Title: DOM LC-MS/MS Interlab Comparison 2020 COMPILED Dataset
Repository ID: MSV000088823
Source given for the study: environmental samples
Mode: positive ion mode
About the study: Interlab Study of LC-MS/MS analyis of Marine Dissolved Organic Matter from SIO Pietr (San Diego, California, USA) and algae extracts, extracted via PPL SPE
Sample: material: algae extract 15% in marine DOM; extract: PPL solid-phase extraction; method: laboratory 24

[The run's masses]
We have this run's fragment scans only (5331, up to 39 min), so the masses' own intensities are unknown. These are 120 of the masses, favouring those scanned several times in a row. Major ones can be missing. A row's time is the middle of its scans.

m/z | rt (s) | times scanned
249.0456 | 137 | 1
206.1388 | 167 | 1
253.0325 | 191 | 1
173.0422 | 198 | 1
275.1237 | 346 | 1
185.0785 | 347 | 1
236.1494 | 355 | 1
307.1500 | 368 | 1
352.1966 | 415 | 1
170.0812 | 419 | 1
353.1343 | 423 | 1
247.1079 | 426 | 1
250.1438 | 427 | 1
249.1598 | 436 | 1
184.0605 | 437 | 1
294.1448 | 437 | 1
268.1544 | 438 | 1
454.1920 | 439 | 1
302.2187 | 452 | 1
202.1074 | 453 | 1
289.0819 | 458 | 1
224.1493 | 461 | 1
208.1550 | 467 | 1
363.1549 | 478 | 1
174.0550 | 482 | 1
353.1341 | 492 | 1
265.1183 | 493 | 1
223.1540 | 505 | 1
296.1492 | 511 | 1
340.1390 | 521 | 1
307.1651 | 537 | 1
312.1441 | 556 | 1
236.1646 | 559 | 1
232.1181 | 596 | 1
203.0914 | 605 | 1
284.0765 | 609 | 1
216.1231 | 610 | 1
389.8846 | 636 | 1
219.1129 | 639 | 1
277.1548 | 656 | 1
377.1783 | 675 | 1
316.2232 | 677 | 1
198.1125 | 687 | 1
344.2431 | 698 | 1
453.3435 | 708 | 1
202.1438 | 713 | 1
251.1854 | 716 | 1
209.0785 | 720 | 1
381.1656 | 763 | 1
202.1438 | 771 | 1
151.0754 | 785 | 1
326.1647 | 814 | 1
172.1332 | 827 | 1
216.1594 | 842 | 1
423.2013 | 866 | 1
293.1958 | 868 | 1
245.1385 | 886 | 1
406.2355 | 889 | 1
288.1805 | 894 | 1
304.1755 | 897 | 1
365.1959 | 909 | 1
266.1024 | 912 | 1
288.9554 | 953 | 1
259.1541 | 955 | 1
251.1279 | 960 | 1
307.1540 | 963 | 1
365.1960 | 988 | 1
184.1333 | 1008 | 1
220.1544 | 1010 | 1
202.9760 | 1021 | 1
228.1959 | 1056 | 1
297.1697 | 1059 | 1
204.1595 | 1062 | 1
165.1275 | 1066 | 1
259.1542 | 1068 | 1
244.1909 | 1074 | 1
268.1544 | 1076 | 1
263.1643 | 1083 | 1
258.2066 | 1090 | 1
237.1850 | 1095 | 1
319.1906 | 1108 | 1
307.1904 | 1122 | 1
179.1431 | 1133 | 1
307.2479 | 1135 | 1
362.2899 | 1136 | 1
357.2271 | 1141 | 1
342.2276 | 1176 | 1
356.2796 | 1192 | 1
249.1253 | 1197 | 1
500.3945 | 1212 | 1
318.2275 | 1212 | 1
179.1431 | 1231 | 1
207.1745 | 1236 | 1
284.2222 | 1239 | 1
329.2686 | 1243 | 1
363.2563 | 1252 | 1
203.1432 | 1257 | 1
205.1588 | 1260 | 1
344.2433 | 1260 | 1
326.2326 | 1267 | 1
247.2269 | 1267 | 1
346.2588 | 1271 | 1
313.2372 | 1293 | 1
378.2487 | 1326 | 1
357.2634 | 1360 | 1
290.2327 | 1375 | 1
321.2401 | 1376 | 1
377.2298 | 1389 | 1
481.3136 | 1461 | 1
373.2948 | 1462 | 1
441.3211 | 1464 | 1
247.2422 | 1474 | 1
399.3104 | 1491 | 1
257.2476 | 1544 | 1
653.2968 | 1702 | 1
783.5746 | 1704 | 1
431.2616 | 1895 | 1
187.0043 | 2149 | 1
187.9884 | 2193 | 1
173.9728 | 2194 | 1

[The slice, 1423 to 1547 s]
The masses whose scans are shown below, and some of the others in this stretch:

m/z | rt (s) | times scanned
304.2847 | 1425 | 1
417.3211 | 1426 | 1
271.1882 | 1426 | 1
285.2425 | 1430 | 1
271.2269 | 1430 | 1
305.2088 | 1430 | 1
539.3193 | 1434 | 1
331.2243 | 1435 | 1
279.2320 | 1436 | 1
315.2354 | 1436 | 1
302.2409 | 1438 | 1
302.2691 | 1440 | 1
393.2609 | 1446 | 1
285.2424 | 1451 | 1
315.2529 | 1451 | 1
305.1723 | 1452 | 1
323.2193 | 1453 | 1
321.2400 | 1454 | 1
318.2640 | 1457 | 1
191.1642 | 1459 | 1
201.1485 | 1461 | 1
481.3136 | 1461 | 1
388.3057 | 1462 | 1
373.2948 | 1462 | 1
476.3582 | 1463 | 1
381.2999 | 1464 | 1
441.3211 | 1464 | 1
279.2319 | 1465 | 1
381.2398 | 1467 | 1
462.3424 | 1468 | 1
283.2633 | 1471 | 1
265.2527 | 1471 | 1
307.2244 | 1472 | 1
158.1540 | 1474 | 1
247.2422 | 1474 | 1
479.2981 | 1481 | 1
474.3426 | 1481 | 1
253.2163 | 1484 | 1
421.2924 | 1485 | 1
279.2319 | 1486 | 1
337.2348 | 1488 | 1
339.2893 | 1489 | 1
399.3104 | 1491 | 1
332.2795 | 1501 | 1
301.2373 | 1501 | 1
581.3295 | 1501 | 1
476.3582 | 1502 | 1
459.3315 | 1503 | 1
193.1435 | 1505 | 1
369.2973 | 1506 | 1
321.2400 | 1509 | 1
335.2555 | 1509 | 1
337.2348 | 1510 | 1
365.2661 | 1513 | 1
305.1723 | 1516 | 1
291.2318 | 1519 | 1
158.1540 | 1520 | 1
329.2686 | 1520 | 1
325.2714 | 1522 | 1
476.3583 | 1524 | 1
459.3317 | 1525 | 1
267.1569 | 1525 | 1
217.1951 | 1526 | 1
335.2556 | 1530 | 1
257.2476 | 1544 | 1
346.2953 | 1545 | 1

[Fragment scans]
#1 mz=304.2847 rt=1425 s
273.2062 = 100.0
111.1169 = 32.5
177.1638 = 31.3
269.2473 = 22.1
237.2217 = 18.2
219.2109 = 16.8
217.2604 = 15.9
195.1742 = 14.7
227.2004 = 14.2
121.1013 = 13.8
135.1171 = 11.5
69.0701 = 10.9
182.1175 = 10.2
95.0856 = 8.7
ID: Tentative composition C17H38NO3+. The call may need more than this one scan.

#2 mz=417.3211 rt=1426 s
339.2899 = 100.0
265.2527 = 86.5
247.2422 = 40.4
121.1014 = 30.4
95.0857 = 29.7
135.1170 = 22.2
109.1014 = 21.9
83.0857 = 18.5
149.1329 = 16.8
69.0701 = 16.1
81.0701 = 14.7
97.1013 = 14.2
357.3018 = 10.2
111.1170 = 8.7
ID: Ion C23H45O6+, likely [M+H]+ of C23H44O6; structure open. Estimated probability 0.99.
Assigned peaks:
  69.0701 = C5H9+
  81.0701 = C6H9+
  83.0857 = C6H11+
  95.0857 = C7H11+
  97.1013 = C7H13+
  109.1014 = C8H13+
  111.1170 = C8H15+
  121.1014 = C9H13+
  135.1170 = C10H15+
  149.1329 = C11H17+
  265.2527 = C18H33O+ (loss of C5H12O5)
  339.2899 = C21H39O3+ (loss of C2H6O3)

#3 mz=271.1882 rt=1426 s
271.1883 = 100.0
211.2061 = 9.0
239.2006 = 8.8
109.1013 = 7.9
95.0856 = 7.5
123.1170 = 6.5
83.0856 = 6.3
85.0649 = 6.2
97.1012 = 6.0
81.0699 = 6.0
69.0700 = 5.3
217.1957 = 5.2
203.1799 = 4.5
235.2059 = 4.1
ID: Tentative composition C13H28NaO4+. Another ion of the same compound would help confirm this. Estimated probability 0.63.
Assigned peaks:
  69.0700 = C5H9+
  81.0699 = C6H9+
  83.0856 = C6H11+
  85.0649 = C5H9O+
  95.0856 = C7H11+
  97.1012 = C7H13+
  109.1013 = C8H13+
  123.1170 = C9H15+
  271.1883 = C13H28NaO4+ (precursor)

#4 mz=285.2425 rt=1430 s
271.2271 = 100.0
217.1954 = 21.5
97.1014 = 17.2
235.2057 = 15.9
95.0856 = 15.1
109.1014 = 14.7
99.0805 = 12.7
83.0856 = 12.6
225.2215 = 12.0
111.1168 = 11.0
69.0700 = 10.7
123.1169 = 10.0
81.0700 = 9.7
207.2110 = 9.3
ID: Composition C17H33O3+; not identified further. Estimated probability 1.00.
Assigned peaks:
  69.0700 = C5H9+
  81.0700 = C6H9+
  83.0856 = C6H11+
  95.0856 = C7H11+ (loss of C10H22O3)
  97.1014 = C7H13+ (loss of C10H20O3)
  99.0805 = C6H11O+ (loss of C11H22O2)
  109.1014 = C8H13+ (loss of C9H20O3)
  111.1168 = C8H15+ (loss of C9H18O3)
  123.1169 = C9H15+ (loss of C8H18O3)
  207.2110 = C15H27+ (loss of C2H6O3)
  217.1954 = C16H25+
  225.2215 = C15H29O+ (loss of C2H4O2)
  235.2057 = C16H27O+
  271.2271 = C16H31O3+ (loss of CH2)

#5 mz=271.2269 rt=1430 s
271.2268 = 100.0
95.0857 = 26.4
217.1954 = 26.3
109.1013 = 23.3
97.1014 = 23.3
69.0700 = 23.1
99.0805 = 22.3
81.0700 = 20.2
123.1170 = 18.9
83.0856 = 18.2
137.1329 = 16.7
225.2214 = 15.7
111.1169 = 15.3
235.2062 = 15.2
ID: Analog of 12-Hydroxy lauric acid (O=C(O)CCCCCCCCCCCO); mass difference +54.0470, +C4H6. Ion C16H31O3+, neutral C16H30O3. The link is tentative.
Assigned peaks:
  69.0700 = C5H9+
  81.0700 = C6H9+ (loss of C10H22O3)
  83.0856 = C6H11+ (loss of C10H20O3)
  95.0857 = C7H11+ (loss of C9H20O3)
  97.1014 = C7H13+ (loss of C9H18O3)
  99.0805 = C6H11O+ (loss of C10H20O2)
  109.1013 = C8H13+ (loss of C8H18O3)
  111.1169 = C8H15+ (loss of C8H16O3)
  123.1170 = C9H15+ (loss of C7H16O3)
  137.1329 = C10H17+ (loss of C6H14O3)
  217.1954 = C16H25+ (loss of 3 H2O)
  235.2062 = C16H27O+ (loss of 2 H2O)
  271.2268 = C16H31O3+ (precursor)

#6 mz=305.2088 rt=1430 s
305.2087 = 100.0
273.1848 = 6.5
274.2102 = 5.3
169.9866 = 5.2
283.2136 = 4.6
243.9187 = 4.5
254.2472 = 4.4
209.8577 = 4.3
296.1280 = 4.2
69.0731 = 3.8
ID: Composition C17H30NaO3+; not identified further. Another ion of the same compound would help confirm this.

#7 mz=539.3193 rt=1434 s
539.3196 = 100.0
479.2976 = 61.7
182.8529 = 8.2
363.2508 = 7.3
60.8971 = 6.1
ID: Tentative composition C27H48NaO9+. Estimated probability 0.90.
Assigned peaks:
  363.2508 = C20H36NaO4+ (loss of C7H12O5)
  479.2976 = C25H44NaO7+ (loss of C2H4O2)
  539.3196 = C27H48NaO9+ (precursor)

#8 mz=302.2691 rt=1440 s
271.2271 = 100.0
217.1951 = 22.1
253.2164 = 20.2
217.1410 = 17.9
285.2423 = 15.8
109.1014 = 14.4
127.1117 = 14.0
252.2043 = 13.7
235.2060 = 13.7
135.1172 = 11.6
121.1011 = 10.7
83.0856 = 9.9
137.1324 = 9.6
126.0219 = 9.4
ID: Ion C17H36NO3+, likely [M+NH4]+ of C17H32O3; structure open. Estimated probability 0.92.
Assigned peaks:
  83.0856 = C6H11+
  109.1014 = C8H13+
  121.1011 = C9H13+
  127.1117 = C8H15O+ (loss of C9H21NO2)
  135.1172 = C10H15+
  137.1324 = C10H17+
  217.1951 = C16H25+
  235.2060 = C16H27O+
  253.2164 = C16H29O2+
  271.2271 = C16H31O3+ (loss of CH5N)
  285.2423 = C17H33O3+ (loss of NH3)

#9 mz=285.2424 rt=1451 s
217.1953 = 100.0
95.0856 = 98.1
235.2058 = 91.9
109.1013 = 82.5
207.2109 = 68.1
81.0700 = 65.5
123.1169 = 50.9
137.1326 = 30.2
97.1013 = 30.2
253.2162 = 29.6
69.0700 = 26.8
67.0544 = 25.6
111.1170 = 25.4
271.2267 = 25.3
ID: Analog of Nephrosteranic acid (CCCCCCCCCCCC1OC(=O)C(C)C1C(=O)O); mass difference -13.9793, +H2 -O. Ion C17H33O3+, neutral C17H32O3. The formula is firmer than the structure.
Assigned peaks:
  67.0544 = C5H7+
  69.0700 = C5H9+
  81.0700 = C6H9+
  95.0856 = C7H11+ (loss of C10H22O3)
  97.1013 = C7H13+ (loss of C10H20O3)
  109.1013 = C8H13+ (loss of C9H20O3)
  123.1169 = C9H15+ (loss of C8H18O3)
  137.1326 = C10H17+ (loss of C7H16O3)
  207.2109 = C15H27+ (loss of C2H6O3)
  217.1953 = C16H25+
  235.2058 = C16H27O+

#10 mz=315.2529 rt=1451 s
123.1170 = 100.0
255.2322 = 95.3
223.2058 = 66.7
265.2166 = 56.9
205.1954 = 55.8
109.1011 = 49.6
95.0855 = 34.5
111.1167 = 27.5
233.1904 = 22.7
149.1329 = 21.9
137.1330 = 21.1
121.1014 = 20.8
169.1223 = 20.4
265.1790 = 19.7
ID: Ion C18H35O4+, likely [M+H]+ of C18H34O4; structure open. Estimated probability 0.95.
Assigned peaks:
  95.0855 = C7H11+
  109.1011 = C8H13+
  111.1167 = C8H15+
  121.1014 = C9H13+
  123.1170 = C9H15+ (loss of C9H20O4)
  137.1330 = C10H17+ (loss of C8H18O4)
  149.1329 = C11H17+
  169.1223 = C10H17O2+ (loss of C8H18O2)
  205.1954 = C15H25+
  223.2058 = C15H27O+ (loss of C3H8O3)
  233.1904 = C16H25O+
  255.2322 = C16H31O2+ (loss of C2H4O2)
  265.2166 = C17H29O2+

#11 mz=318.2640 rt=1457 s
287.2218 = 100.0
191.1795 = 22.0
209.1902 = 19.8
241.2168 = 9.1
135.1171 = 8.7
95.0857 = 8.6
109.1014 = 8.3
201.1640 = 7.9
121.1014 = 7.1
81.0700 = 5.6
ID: Composition C17H36NO4+; not identified further. Estimated probability 1.00.
Assigned peaks:
  81.0700 = C6H9+
  95.0857 = C7H11+
  109.1014 = C8H13+
  121.1014 = C9H13+
  135.1171 = C10H15+
  191.1795 = C14H23+
  201.1640 = C15H21+
  209.1902 = C14H25O+
  241.2168 = C15H29O2+ (loss of C2H7NO2)
  287.2218 = C16H31O4+ (loss of CH5N)

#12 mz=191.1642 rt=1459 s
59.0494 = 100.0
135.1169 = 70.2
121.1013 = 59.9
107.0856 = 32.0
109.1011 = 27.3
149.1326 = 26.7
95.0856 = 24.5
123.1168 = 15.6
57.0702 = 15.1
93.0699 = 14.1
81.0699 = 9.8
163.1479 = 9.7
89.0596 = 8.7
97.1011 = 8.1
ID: Ion C10H23O3+, likely [M+H]+ of C10H22O3; structure open. Estimated probability 0.85.
Assigned peaks:
  57.0702 = C4H9+ (loss of C6H14O3)
  59.0494 = C3H7O+ (loss of C7H16O2)
  81.0699 = C6H9+
  89.0596 = C4H9O2+ (loss of C6H14O)
  93.0699 = C7H9+
  95.0856 = C7H11+
  97.1011 = C7H13+
  107.0856 = C8H11+
  109.1011 = C8H13+
  121.1013 = C9H13+
  123.1168 = C9H15+

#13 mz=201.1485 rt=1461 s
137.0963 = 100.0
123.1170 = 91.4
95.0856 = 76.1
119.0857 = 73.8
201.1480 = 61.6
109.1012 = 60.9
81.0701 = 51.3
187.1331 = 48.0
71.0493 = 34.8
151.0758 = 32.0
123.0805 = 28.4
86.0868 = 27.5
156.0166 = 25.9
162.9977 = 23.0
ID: Ion C11H21O3+, likely [M+H]+ of C11H20O3; structure open. Estimated probability 0.84.
Assigned peaks:
  71.0493 = C4H7O+ (loss of C7H14O2)
  81.0701 = C6H9+ (loss of C5H12O3)
  95.0856 = C7H11+ (loss of C4H10O3)
  109.1012 = C8H13+ (loss of C3H8O3)
  119.0857 = C9H11+
  123.0805 = C8H11O+
  123.1170 = C9H15+ (loss of C2H6O3)
  137.0963 = C9H13O+
  187.1331 = C10H19O3+ (loss of CH2)
  201.1480 = C11H21O3+ (precursor)

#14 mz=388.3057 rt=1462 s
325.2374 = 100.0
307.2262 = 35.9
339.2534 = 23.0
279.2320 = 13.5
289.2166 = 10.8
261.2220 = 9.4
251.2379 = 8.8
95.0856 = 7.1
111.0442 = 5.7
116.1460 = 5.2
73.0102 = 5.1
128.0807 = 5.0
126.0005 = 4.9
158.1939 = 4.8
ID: Ion C21H42NO5+, likely [M+NH4]+ of C21H38O5; structure open. Estimated probability 0.93.
Assigned peaks:
  95.0856 = C7H11+
  111.0442 = C6H7O2+
  251.2379 = C17H31O+ (loss of C4H11NO4)
  261.2220 = C18H29O+
  279.2320 = C18H31O2+
  289.2166 = C19H29O2+
  307.2262 = C19H31O3+
  325.2374 = C19H33O4+
  339.2534 = C20H35O4+

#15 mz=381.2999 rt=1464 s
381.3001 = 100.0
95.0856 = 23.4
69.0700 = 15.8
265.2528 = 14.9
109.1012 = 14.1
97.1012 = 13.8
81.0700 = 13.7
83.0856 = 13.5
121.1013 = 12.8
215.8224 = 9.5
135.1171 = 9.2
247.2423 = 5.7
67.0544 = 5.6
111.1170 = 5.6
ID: Composition C23H41O4+; not identified further. Estimated probability 1.00. Likely class: Glycerolipids.
Assigned peaks:
  67.0544 = C5H7+
  69.0700 = C5H9+
  81.0700 = C6H9+
  83.0856 = C6H11+
  95.0856 = C7H11+
  97.1012 = C7H13+
  109.1012 = C8H13+
  111.1170 = C8H15+
  121.1013 = C9H13+
  135.1171 = C10H15+
  247.2423 = C18H31+ (loss of C5H10O4)
  265.2528 = C18H33O+ (loss of C5H8O3)
  381.3001 = C23H41O4+ (precursor)

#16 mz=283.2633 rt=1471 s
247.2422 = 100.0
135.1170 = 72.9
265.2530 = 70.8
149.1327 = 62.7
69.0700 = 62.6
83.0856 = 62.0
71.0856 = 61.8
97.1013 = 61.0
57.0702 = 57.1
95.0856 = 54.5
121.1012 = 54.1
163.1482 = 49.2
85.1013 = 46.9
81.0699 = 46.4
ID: Composition C18H35O2+; not identified further. Estimated probability 1.00. Likely class: Fatty Acyls.
Assigned peaks:
  57.0702 = C4H9+
  69.0700 = C5H9+
  71.0856 = C5H11+
  81.0699 = C6H9+
  83.0856 = C6H11+
  85.1013 = C6H13+ (loss of C12H22O2)
  95.0856 = C7H11+ (loss of C11H24O2)
  97.1013 = C7H13+ (loss of C11H22O2)
  121.1012 = C9H13+
  135.1170 = C10H15+
  149.1327 = C11H17+
  247.2422 = C18H31+ (loss of 2 H2O)
  265.2530 = C18H33O+ (loss of H2O)

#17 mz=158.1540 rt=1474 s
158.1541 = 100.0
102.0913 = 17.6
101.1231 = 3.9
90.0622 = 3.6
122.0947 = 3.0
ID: Ion C9H20NO+, likely [M+H]+ of C9H19NO; structure open. Estimated probability 0.92.
Assigned peaks:
  102.0913 = C5H12NO+ (loss of C4H8)
  158.1541 = C9H20NO+ (precursor)

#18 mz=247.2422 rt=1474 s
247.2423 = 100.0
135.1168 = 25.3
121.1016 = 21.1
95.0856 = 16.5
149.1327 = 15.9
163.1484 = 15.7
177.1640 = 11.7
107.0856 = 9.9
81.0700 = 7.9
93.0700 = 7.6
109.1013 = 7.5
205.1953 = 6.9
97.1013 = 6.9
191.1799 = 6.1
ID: Composition C18H31+; not identified further. Estimated probability 1.00.
Assigned peaks:
  81.0700 = C6H9+ (loss of C12H22)
  93.0700 = C7H9+ (loss of C11H22)
  95.0856 = C7H11+ (loss of C11H20)
  97.1013 = C7H13+ (loss of C11H18)
  107.0856 = C8H11+ (loss of C10H20)
  109.1013 = C8H13+ (loss of C10H18)
  121.1016 = C9H13+ (loss of C9H18)
  135.1168 = C10H15+ (loss of C8H16)
  149.1327 = C11H17+ (loss of C7H14)
  163.1484 = C12H19+ (loss of C6H12)
  177.1640 = C13H21+ (loss of C5H10)
  191.1799 = C14H23+ (loss of C4H8)
  205.1953 = C15H25+ (loss of C3H6)
  247.2423 = C18H31+ (precursor)

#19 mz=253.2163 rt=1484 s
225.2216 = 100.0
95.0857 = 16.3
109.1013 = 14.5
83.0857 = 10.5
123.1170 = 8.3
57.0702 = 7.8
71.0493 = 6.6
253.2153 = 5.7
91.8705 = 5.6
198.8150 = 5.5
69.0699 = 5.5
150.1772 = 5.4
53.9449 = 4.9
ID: Composition C16H29O2+; not identified further. Estimated probability 0.98.
Possible structures for C16H30O3 [M+H-H2O]+ (probability):
  5-Oxohexadecanoic acid, CCCCCCCCCCCC(=O)CCCC(=O)O: 0.18
  none of these: 0.82
Assigned peaks:
  57.0702 = C4H9+ (loss of C12H20O2)
  69.0699 = C5H9+ (loss of C11H20O2)
  71.0493 = C4H7O+ (loss of C12H22O)
  83.0857 = C6H11+ (loss of C10H18O2)
  95.0857 = C7H11+ (loss of C9H18O2)
  109.1013 = C8H13+ (loss of C8H16O2)
  123.1170 = C9H15+ (loss of C7H14O2)
  225.2216 = C15H29O+ (loss of CO)
  253.2153 = C16H29O2+ (precursor)

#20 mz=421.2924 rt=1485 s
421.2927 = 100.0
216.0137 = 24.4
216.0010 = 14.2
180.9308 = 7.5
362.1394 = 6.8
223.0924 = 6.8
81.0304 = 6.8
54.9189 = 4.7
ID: Composition C23H42NaO5+; not identified further. Another ion of the same compound would help confirm this.

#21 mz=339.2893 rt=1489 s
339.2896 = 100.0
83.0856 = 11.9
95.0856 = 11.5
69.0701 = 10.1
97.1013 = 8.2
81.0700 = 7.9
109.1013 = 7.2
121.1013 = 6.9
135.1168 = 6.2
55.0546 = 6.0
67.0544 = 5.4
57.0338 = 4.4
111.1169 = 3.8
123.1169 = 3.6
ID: Composition C21H39O3+; not identified further. Estimated probability 1.00. Likely class: Glycerolipids.
Assigned peaks:
  55.0546 = C4H7+
  57.0338 = C3H5O+
  67.0544 = C5H7+
  69.0701 = C5H9+
  81.0700 = C6H9+
  83.0856 = C6H11+
  95.0856 = C7H11+
  97.1013 = C7H13+
  109.1013 = C8H13+
  111.1169 = C8H15+
  121.1013 = C9H13+
  123.1169 = C9H15+
  135.1168 = C10H15+
  339.2896 = C21H39O3+ (precursor)

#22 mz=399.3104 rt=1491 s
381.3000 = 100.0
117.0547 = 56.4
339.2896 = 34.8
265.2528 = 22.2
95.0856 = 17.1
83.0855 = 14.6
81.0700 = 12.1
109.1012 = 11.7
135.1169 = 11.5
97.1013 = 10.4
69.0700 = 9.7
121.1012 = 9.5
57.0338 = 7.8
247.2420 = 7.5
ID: Tentative composition C23H43O5+.
Assigned peaks:
  57.0338 = C3H5O+
  69.0700 = C5H9+
  81.0700 = C6H9+
  83.0855 = C6H11+
  95.0856 = C7H11+
  97.1013 = C7H13+
  109.1012 = C8H13+
  117.0547 = C5H9O3+
  121.1012 = C9H13+
  135.1169 = C10H15+
  247.2420 = C18H31+ (loss of C5H12O5)
  265.2528 = C18H33O+ (loss of C5H10O4)
  339.2896 = C21H39O3+ (loss of C2H4O2)
  381.3000 = C23H41O4+ (loss of H2O)

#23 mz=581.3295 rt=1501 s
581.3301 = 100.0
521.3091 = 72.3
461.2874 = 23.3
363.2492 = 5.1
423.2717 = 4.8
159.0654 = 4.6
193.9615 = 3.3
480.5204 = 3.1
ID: Ion C29H50NaO10+, likely [M+Na]+ of C29H50O10; structure open. Estimated probability 0.98.
Assigned peaks:
  159.0654 = C7H11O4+
  423.2717 = C22H40NaO6+ (loss of C7H10O4)
  461.2874 = C25H42NaO6+ (loss of C4H8O4)
  521.3091 = C27H46NaO8+ (loss of C2H4O2)
  581.3301 = C29H50NaO10+ (precursor)

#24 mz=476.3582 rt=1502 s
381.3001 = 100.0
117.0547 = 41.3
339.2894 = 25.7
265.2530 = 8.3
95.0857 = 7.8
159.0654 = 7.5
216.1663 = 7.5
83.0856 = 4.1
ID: Ion C25H50NO7+, likely [M+NH4]+ of C25H46O7; structure open. Estimated probability 0.99.
Possible structures for C25H46O7 [M+NH4]+ (probability):
  CCCCCCCCCCCCCCCC(CC(=O)OC(CO)COC(C)=O)OC(C)=O: 0.09
  none of these: 0.91
Assigned peaks:
  83.0856 = C6H11+
  95.0857 = C7H11+
  117.0547 = C5H9O3+
  159.0654 = C7H11O4+
  265.2530 = C18H33O+
  339.2894 = C21H39O3+ (loss of C4H11NO4)
  381.3001 = C23H41O4+

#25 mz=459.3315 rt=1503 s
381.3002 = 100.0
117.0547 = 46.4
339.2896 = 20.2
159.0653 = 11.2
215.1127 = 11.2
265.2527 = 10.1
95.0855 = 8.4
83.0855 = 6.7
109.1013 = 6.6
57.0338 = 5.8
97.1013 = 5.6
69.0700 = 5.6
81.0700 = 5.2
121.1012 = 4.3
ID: Elutes with scan 24, and the two masses fit one molecule, C25H46O7, as [M+NH4]+ there and [M+H]+ here. The ion is then C25H47O7+.
Possible structures for C25H46O7 [M+H]+ (probability):
  CCCCCCCCCCCCCCCC(CC(=O)OC(CO)COC(C)=O)OC(C)=O: 0.09
  none of these: 0.91
Assigned peaks:
  57.0338 = C3H5O+
  69.0700 = C5H9+
  81.0700 = C6H9+
  83.0855 = C6H11+
  95.0855 = C7H11+
  97.1013 = C7H13+
  109.1013 = C8H13+
  117.0547 = C5H9O3+
  121.1012 = C9H13+
  159.0653 = C7H11O4+
  265.2527 = C18H33O+ (loss of C7H14O6)
  339.2896 = C21H39O3+ (loss of C4H8O4)
  381.3002 = C23H41O4+ (loss of C2H6O3)

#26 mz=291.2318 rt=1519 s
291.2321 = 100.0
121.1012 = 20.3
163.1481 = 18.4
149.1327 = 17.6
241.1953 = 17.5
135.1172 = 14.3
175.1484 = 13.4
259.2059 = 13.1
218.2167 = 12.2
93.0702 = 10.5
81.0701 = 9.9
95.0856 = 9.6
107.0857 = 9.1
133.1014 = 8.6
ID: Composition C19H31O2+; not identified further. Estimated probability 1.00.
Assigned peaks:
  81.0701 = C6H9+
  93.0702 = C7H9+ (loss of C12H22O2)
  95.0856 = C7H11+ (loss of C12H20O2)
  107.0857 = C8H11+ (loss of C11H20O2)
  121.1012 = C9H13+ (loss of C10H18O2)
  133.1014 = C10H13+ (loss of C9H18O2)
  135.1172 = C10H15+ (loss of C9H16O2)
  149.1327 = C11H17+ (loss of C8H14O2)
  163.1481 = C12H19+ (loss of C7H12O2)
  175.1484 = C13H19+ (loss of C6H12O2)
  241.1953 = C18H25+
  259.2059 = C18H27O+ (loss of CH4O)
  291.2321 = C19H31O2+ (precursor)

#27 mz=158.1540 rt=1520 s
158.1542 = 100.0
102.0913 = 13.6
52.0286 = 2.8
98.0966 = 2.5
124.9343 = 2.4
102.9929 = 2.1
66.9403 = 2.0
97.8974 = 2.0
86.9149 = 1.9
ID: Ion C9H20NO+, likely [M+H]+ of C9H19NO; structure open. Estimated probability 0.94.
Assigned peaks:
  98.0966 = C6H12N+ (loss of C3H8O)
  102.0913 = C5H12NO+ (loss of C4H8)
  158.1542 = C9H20NO+ (precursor)

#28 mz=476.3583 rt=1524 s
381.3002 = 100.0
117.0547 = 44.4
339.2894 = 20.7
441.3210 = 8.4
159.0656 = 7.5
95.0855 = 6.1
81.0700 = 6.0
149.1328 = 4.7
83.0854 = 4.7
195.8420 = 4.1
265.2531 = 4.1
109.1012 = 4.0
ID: Composition C25H50NO7+; not identified further. Estimated probability 1.00.
Assigned peaks:
  81.0700 = C6H9+
  83.0854 = C6H11+
  95.0855 = C7H11+
  109.1012 = C8H13+
  117.0547 = C5H9O3+
  149.1328 = C11H17+
  159.0656 = C7H11O4+
  265.2531 = C18H33O+
  339.2894 = C21H39O3+ (loss of C4H11NO4)
  381.3002 = C23H41O4+
  441.3210 = C25H45O6+ (loss of H2O + NH3)

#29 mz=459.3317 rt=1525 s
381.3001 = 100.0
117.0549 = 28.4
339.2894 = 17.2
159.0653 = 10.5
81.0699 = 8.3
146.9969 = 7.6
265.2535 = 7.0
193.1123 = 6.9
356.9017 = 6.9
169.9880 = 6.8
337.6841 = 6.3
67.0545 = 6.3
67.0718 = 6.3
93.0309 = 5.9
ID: Ion C25H47O7+, likely [M+H]+ of C25H46O7; structure open. Estimated probability 0.94.
Possible structures for C25H46O7 [M+H]+ (probability):
  CCCCCCCCCCCCCCCC(CC(=O)OC(CO)COC(C)=O)OC(C)=O: 0.09
  none of these: 0.91
Assigned peaks:
  67.0545 = C5H7+
  81.0699 = C6H9+
  117.0549 = C5H9O3+
  159.0653 = C7H11O4+
  265.2535 = C18H33O+ (loss of C7H14O6)
  339.2894 = C21H39O3+ (loss of C4H8O4)
  381.3001 = C23H41O4+ (loss of C2H6O3)

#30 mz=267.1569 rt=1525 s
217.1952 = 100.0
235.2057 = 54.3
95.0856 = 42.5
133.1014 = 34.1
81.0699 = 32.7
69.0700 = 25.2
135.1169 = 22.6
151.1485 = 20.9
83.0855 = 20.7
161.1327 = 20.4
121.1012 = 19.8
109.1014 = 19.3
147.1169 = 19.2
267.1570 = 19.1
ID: Tentative composition C13H24NaO4+. Another ion of the same compound would help confirm this. Estimated probability 0.58.
Assigned peaks:
  69.0700 = C5H9+ (loss of C8H15NaO4)
  81.0699 = C6H9+ (loss of C7H15NaO4)
  83.0855 = C6H11+ (loss of C7H13NaO4)
  95.0856 = C7H11+ (loss of C6H13NaO4)
  109.1014 = C8H13+ (loss of C5H11NaO4)
  121.1012 = C9H13+
  133.1014 = C10H13+
  135.1169 = C10H15+
  147.1169 = C11H15+
  151.1485 = C11H19+ (loss of C2H5NaO4)
  161.1327 = C12H17+
  267.1570 = C13H24NaO4+ (precursor)

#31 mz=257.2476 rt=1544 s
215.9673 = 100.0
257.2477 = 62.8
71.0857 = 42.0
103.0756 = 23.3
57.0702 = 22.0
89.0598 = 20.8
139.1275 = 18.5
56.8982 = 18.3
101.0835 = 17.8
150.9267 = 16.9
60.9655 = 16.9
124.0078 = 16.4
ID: Ion C16H33O2+, likely [M+H]+ of C16H32O2; structure open.

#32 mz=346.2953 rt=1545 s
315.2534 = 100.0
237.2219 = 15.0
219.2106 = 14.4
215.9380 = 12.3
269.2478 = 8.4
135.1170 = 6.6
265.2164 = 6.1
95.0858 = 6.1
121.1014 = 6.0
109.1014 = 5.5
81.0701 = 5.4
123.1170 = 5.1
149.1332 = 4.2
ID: Composition C19H40NO4+; not identified further. Estimated probability 1.00.
Assigned peaks:
  81.0701 = C6H9+
  95.0858 = C7H11+
  109.1014 = C8H13+
  121.1014 = C9H13+
  123.1170 = C9H15+
  135.1170 = C10H15+
  149.1332 = C11H17+
  219.2106 = C16H27+
  237.2219 = C16H29O+
  265.2164 = C17H29O2+
  269.2478 = C17H33O2+ (loss of C2H7NO2)
  315.2534 = C18H35O4+ (loss of CH5N)

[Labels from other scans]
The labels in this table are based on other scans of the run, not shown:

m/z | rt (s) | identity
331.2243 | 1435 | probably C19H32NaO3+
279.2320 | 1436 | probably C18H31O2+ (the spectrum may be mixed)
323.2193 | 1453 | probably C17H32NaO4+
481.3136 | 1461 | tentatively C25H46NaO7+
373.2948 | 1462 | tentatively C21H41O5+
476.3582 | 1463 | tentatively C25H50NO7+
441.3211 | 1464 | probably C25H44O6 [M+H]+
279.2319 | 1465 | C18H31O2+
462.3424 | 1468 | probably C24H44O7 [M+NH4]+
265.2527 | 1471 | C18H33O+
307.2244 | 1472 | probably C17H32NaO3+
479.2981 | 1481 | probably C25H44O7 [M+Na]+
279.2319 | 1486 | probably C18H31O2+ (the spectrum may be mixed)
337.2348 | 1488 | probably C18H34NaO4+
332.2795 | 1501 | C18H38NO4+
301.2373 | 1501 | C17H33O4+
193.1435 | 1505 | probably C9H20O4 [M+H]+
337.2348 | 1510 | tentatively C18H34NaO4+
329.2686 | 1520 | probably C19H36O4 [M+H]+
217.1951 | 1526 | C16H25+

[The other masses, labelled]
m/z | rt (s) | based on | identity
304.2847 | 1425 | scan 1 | tentatively C17H38NO3+
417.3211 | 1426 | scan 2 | probably C23H44O6 [M+H]+
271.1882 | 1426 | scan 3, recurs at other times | tentatively C13H28NaO4+ (perhaps background, or a peak's tail)
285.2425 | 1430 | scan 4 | C17H33O3+
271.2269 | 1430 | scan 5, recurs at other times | C16H31O3+ (perhaps background, or a peak's tail)
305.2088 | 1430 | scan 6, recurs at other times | probably C17H30NaO3+ (perhaps background, or a peak's tail)
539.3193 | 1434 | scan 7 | tentatively C27H48NaO9+
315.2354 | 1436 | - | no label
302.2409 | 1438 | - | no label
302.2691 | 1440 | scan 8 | probably C17H32O3 [M+NH4]+
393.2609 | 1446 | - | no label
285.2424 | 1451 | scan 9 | C17H33O3+
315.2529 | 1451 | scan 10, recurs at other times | probably C18H34O4 [M+H]+ (perhaps background, or a peak's tail)
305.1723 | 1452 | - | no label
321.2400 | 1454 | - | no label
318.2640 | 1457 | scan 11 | C17H36NO4+
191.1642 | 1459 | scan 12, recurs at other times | probably C10H22O3 [M+H]+ (perhaps background, or a peak's tail)
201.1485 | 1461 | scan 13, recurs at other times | probably C11H20O3 [M+H]+ (perhaps background, or a peak's tail)
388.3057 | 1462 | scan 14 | probably C21H38O5 [M+NH4]+
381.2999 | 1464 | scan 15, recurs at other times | C23H41O4+ (perhaps background, or a peak's tail)
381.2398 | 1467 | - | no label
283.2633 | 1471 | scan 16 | C18H35O2+
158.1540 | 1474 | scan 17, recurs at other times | probably C9H19NO [M+H]+ (perhaps background, or a peak's tail)
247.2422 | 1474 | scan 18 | C18H31+
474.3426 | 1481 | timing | probably [M+NH4]+ of the molecule that gives 479.2981 (C25H44O7)
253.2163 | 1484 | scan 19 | C16H29O2+
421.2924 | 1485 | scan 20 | probably C23H42NaO5+
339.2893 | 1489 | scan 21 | C21H39O3+
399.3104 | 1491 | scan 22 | tentatively C23H43O5+
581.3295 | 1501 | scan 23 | probably C29H50O10 [M+Na]+
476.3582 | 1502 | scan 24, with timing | probably [M+NH4]+ of the molecule that gives 459.3315 (C25H46O7)
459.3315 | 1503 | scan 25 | probably C25H46O7 [M+H]+
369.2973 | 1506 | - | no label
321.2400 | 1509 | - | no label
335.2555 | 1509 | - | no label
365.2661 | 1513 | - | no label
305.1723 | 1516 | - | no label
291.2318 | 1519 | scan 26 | C19H31O2+
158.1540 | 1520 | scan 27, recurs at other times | probably C9H19NO [M+H]+ (perhaps background, or a peak's tail)
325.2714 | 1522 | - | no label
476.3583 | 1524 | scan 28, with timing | probably [M+NH4]+ of the molecule that gives 459.3317 (C25H46O7)
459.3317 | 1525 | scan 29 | probably C25H46O7 [M+H]+
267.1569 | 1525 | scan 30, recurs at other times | tentatively C13H24NaO4+ (perhaps background, or a peak's tail)
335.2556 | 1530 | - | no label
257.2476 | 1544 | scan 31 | probably C16H32O2 [M+H]+
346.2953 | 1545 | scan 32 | C19H40NO4+

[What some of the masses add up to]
- At 1481 s, 2 masses probably come from one molecule, C25H44O7: 479.2981 [M+Na]+ and 474.3426 [M+NH4]+.
- At 1503 s, 2 masses probably come from one molecule, C25H46O7: 459.3315 [M+H]+ and 476.3582 [M+NH4]+.
- At 1525 s, 2 masses probably come from one molecule, C25H46O7: 459.3317 [M+H]+ and 476.3583 [M+NH4]+.